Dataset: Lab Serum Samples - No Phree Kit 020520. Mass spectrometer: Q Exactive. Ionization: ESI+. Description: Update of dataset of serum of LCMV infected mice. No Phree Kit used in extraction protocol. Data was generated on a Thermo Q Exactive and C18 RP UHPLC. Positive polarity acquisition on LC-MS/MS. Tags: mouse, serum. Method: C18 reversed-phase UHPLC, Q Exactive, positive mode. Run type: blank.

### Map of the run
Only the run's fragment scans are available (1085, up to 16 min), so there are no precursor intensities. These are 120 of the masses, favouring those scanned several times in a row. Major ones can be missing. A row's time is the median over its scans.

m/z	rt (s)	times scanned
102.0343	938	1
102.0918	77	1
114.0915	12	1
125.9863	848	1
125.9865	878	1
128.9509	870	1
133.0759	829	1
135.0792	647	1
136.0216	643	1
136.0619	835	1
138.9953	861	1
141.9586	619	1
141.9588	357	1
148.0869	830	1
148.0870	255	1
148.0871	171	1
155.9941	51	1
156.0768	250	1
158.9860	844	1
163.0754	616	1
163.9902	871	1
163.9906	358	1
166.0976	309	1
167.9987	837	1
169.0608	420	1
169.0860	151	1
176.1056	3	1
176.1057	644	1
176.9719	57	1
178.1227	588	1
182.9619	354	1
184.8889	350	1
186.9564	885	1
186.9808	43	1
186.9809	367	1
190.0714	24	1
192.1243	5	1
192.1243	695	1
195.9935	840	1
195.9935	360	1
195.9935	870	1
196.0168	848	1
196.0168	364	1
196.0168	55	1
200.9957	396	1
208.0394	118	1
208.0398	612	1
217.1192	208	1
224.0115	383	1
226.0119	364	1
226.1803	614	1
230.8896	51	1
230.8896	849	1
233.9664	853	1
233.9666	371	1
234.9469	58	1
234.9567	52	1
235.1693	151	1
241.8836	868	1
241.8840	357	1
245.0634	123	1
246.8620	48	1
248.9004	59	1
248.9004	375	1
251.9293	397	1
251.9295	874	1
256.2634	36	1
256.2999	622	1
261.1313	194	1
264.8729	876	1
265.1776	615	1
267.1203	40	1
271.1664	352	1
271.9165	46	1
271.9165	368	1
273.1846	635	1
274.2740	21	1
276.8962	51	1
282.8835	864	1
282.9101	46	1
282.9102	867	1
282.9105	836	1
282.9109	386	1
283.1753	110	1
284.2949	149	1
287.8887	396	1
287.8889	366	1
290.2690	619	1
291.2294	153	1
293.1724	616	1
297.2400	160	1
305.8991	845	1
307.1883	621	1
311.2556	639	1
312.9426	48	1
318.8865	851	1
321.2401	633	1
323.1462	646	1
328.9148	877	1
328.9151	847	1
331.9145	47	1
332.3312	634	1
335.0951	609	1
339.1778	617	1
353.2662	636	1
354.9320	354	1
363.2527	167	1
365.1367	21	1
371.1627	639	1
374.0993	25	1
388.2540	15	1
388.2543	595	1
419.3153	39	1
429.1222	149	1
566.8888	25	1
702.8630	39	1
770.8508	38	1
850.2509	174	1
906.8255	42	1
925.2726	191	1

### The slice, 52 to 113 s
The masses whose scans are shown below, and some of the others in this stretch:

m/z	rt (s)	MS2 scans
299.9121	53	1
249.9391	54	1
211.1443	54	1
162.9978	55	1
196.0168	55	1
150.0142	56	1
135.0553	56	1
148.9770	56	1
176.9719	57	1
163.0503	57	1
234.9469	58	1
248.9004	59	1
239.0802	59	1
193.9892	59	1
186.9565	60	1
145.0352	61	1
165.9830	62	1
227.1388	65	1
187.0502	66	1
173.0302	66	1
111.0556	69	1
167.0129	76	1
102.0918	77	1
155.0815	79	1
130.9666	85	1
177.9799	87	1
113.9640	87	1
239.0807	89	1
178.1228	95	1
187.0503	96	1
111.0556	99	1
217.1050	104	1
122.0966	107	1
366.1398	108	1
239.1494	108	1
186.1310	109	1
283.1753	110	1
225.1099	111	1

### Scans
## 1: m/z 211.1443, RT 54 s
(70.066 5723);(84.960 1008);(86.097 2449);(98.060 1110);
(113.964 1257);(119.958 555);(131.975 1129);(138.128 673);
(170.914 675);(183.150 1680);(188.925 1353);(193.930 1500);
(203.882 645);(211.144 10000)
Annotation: Tentatively Cyclo(proline-leucine), CC(C)CC1NC(=O)C2CCCN2C1=O or a related isomer (C11H18N2O2, [M+H]+). Likely class: Carboxylic acids and derivatives.
Assigned peaks: m/z 70.066 C4H8N+; m/z 86.097 C5H12N+; m/z 98.060 C5H8NO+; m/z 138.128 C9H16N+ loss of C2H3NO2; m/z 183.150 C10H19N2O+ loss of CO; m/z 211.144 C11H19N2O2+ precursor

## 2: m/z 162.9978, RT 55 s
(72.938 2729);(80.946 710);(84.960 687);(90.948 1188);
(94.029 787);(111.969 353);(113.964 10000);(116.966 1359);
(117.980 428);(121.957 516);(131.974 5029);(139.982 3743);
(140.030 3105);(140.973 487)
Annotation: Reads as inorganic or metal-containing ion.

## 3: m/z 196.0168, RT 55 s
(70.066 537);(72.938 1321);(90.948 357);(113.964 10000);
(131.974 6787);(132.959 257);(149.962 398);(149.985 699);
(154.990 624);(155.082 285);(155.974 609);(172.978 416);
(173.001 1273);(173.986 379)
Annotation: Reads as inorganic or metal-containing ion.

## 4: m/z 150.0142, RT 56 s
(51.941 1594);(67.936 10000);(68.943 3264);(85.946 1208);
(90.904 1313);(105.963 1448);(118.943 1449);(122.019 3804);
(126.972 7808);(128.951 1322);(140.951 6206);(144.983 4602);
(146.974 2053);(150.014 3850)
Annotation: Reads as inorganic or metal-containing ion.

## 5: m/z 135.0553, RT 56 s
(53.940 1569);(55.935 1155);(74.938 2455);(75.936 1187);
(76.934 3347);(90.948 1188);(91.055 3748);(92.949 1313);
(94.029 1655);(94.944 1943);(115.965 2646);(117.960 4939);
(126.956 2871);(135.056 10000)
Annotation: Ion formula C7H7N2O+; adduct and structure open.

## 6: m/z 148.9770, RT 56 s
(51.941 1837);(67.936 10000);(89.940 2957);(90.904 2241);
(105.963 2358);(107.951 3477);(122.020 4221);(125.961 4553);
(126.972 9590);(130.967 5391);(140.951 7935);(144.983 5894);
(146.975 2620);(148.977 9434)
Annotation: Reads as inorganic or metal-containing ion.

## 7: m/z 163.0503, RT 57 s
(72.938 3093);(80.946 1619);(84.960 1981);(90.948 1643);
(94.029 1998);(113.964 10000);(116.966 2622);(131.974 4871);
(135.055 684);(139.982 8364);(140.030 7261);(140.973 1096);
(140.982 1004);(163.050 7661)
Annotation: Best ion formula, uncertain: C8H7N2O2+. Much of the strong signal is not assigned to this ion.

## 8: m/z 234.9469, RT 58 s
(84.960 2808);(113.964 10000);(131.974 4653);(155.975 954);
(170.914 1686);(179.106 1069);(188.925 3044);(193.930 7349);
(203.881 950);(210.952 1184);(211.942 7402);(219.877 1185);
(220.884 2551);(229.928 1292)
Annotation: Reads as inorganic or metal-containing ion.

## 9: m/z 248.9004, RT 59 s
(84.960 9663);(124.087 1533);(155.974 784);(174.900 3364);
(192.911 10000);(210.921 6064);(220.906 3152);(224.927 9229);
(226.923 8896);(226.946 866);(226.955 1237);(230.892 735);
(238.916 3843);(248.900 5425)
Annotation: Reads as inorganic or metal-containing ion.

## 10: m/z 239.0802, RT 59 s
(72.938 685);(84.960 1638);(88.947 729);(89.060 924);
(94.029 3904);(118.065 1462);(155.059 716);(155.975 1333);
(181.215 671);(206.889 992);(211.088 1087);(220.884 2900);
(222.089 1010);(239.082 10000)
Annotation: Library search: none. Formula: undetermined. Fragments with one fitting formula: 118.065 C8H8N+, 94.029 C5H4NO+, 89.060 C4H9O2+. Possible markers: 89.060 (polyethylene glycol unit).

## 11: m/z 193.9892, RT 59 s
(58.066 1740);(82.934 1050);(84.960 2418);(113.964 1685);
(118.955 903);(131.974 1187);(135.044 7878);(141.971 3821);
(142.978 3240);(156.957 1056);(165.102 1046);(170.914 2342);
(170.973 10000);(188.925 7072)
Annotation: Reads as inorganic or metal-containing ion.

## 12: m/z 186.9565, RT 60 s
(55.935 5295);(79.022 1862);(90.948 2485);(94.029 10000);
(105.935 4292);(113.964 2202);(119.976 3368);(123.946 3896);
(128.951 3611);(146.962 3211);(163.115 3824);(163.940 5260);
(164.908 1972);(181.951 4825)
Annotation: Reads as inorganic or metal-containing ion.

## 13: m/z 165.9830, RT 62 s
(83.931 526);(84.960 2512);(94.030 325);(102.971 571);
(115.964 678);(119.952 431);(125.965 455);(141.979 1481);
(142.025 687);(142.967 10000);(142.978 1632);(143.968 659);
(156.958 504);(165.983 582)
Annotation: Reads as inorganic or metal-containing ion.

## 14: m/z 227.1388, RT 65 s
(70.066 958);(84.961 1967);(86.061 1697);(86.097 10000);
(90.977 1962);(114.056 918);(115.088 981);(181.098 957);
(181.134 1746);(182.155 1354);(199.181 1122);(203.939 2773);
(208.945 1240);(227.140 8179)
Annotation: Ion formula C11H19N2O3+; adduct and structure open. Likely class: Carboxylic acids and derivatives.
Assigned peaks: m/z 70.066 C4H8N+; m/z 86.061 C4H8NO+; m/z 86.097 C5H12N+; m/z 114.056 C5H8NO2+; m/z 115.088 C5H11N2O+; m/z 181.098 C9H13N2O2+ loss of C2H6O; m/z 181.134 C10H17N2O+ loss of CH2O2; m/z 227.140 C11H19N2O3+ precursor

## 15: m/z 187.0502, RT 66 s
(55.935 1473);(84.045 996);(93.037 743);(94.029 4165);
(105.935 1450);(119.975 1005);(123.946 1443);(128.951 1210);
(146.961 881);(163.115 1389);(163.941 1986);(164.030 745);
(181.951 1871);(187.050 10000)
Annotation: The ion at 94.029 would be the monomer if this is a proton-bound dimer. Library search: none. Formula: undetermined. Fragments with one fitting formula: 94.029 C5H4NO+, 84.045 C4H6NO+. Possible markers: 84.045 (glutamate or glutamine fragment).

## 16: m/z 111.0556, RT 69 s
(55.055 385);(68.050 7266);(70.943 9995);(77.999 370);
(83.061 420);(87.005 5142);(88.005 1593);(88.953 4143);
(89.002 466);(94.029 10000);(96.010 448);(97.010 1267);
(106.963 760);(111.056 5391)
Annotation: Likely formula C5H6N2O ([M+H]+, ion C5H7N2O+).

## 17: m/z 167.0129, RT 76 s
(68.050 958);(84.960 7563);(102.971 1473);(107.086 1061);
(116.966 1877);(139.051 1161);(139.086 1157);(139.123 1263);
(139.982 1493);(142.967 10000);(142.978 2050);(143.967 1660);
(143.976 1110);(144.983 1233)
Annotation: Reads as inorganic or metal-containing ion.

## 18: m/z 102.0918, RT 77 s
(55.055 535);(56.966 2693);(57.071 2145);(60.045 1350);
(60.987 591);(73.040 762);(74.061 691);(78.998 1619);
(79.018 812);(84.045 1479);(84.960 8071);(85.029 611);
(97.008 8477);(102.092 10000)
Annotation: Ion formula C5H12NO+; adduct and structure open. Much of the strong signal is not assigned to this ion.

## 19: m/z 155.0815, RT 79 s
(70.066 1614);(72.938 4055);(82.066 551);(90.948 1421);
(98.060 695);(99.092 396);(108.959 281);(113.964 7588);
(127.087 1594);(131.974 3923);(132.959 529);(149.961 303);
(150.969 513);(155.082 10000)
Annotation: Ion formula C7H11N2O2+; adduct and structure open. Much of the strong signal is not assigned to this ion.

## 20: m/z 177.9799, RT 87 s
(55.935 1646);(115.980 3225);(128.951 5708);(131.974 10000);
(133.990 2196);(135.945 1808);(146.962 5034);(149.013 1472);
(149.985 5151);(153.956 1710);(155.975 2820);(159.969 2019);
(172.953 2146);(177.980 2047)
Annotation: Reads as inorganic or metal-containing ion.

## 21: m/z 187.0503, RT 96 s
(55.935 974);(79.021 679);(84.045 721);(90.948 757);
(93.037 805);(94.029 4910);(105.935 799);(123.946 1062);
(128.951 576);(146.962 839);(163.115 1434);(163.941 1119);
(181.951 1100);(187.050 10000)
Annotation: The ion at 94.029 would be the monomer if this is a proton-bound dimer. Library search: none. Formula: undetermined. Fragments with one fitting formula: 94.029 C5H4NO+, 84.045 C4H6NO+.

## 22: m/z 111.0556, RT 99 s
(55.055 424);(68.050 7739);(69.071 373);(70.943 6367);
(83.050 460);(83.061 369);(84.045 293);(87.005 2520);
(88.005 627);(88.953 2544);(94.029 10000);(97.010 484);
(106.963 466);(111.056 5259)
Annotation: Likely formula C5H6N2O ([M+H]+, ion C5H7N2O+).
Candidates for C5H6N2O [M+H]+, with the chance of each: 1H-Pyrrole-2-carboxamide, NC(=O)c1ccc[nH]1 (8%); 1,3-dihydro-1,3-diazepin-2-one, O=C1NC=CC=CN1 (8%); 2,4-diazabicyclo[3.2.0]hept-6-en-3-one, O=C1NC2C=CC2N1 (3%); not listed (81%)
Assigned peaks: m/z 55.055 C4H7+ loss of CN2O; m/z 68.050 C4H6N+ loss of HNCO; m/z 94.029 C5H4NO+ loss of NH3; m/z 111.056 C5H7N2O+ precursor

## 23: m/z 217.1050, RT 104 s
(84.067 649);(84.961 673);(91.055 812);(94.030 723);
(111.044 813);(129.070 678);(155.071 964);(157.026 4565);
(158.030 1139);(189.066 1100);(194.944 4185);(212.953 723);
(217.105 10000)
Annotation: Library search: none. Formula: undetermined. Fragments with one fitting formula: 129.070 C10H9+, 91.055 C7H7+. Possible markers: 91.055 (benzyl or tropylium).

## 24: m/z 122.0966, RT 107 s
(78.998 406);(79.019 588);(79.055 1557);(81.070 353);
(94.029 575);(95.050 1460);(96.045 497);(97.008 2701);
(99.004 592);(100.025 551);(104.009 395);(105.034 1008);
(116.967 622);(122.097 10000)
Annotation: Ion formula C8H12N+; adduct and structure open.

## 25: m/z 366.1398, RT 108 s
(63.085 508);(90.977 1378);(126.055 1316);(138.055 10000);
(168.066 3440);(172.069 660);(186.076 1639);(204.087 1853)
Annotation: Putatively Gal.beta.1-4GlcNAc (C14H25NO11, [M+H-H2O]+): CC(=O)NC1C(O)OC(CO)C(OC2OC(CO)C(O)C(O)C2O)C1O Isomers are not excluded. Belongs to Organic oxygen compounds > Organooxygen compounds.
Assigned peaks: m/z 126.055 C6H8NO2+; m/z 138.055 C7H8NO2+; m/z 168.066 C8H10NO3+; m/z 186.076 C8H12NO4+; m/z 204.087 C8H14NO5+

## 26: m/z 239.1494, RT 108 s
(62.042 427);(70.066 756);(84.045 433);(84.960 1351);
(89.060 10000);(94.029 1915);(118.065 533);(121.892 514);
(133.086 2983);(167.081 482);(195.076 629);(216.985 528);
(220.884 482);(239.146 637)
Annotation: [M+H]+ of C10H22O6, probably pentaethylene glycol, OCCOCCOCCOCCOCCO.
Candidates for C10H22O6 [M+H]+, with the chance of each: pentaethylene glycol, OCCOCCOCCOCCOCCO (77%); not listed (23%)
Assigned peaks: m/z 89.060 C4H9O2+; m/z 133.086 C6H13O3+

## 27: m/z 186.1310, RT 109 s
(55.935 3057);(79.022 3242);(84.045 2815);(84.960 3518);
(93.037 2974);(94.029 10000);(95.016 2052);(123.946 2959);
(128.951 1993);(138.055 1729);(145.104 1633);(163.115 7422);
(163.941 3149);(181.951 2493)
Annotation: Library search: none. Formula: undetermined.

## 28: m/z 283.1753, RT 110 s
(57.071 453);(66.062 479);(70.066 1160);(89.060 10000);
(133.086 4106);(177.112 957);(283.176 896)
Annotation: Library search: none. Formula: undetermined. Fragments with one fitting formula: 133.086 C6H13O3+, 89.060 C4H9O2+, 70.066 C4H8N+. Possible markers: 133.086 (polyethylene glycol unit), 89.060 (polyethylene glycol unit).

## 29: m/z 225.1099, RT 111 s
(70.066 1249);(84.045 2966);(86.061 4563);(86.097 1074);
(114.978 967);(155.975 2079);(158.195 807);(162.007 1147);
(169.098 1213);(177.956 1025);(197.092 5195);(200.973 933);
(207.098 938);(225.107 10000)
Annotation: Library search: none. Formula: undetermined. Fragments with one fitting formula: 169.098 C8H13N2O2+, 86.097 C5H12N+, 86.061 C4H8NO+, 70.066 C4H8N+. Possible markers: 86.097 (leucine or isoleucine immonium), 70.066 (proline immonium).

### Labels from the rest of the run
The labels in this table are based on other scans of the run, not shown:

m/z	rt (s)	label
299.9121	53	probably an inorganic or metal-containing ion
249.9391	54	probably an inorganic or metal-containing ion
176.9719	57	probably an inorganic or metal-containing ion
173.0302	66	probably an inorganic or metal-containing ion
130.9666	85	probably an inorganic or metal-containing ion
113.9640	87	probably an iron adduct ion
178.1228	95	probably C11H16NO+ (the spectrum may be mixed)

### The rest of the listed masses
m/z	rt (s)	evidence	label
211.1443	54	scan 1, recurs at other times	tentatively Cyclo(proline-leucine) or an isomer, C11H18N2O2 [M+H]+ (perhaps background, or a peak's tail)
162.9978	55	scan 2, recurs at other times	probably an inorganic or metal-containing ion (perhaps background, or a peak's tail)
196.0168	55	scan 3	probably an inorganic or metal-containing ion
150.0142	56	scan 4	probably an inorganic or metal-containing ion
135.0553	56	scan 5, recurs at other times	probably C7H7N2O+ (perhaps background, or a peak's tail)
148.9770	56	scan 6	probably an inorganic or metal-containing ion
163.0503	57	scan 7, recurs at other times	tentatively C8H7N2O2+ (the spectrum may be mixed) (perhaps background, or a peak's tail)
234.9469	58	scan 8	probably an inorganic or metal-containing ion
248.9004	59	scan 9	probably an inorganic or metal-containing ion
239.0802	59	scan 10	no label
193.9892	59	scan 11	probably an inorganic or metal-containing ion
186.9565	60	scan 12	probably an inorganic or metal-containing ion
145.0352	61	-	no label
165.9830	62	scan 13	probably an inorganic or metal-containing ion
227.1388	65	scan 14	C11H19N2O3+
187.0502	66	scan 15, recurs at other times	no label (perhaps background, or a peak's tail)
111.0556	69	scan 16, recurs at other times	probably C5H6N2O [M+H]+ (perhaps background, or a peak's tail)
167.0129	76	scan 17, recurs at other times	probably an inorganic or metal-containing ion (perhaps background, or a peak's tail)
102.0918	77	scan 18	probably C5H12NO+ (the spectrum may be mixed)
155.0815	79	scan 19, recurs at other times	probably C7H11N2O2+ (the spectrum may be mixed) (perhaps background, or a peak's tail)
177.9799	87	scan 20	probably an inorganic or metal-containing ion
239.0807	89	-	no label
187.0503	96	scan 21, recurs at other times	no label (perhaps background, or a peak's tail)
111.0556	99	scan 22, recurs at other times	probably C5H6N2O [M+H]+ (perhaps background, or a peak's tail)
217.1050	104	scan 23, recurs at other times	no label (perhaps background, or a peak's tail)
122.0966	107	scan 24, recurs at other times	probably C8H12N+ (perhaps background, or a peak's tail)
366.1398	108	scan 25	putatively Gal.beta.1-4GlcNAc or an isomer, C14H25NO11 [M+H-H2O]+
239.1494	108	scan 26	likely pentaethylene glycol, C10H22O6 [M+H]+, usually a lab contaminant
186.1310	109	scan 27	no label
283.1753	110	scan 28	no label
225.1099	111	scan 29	no label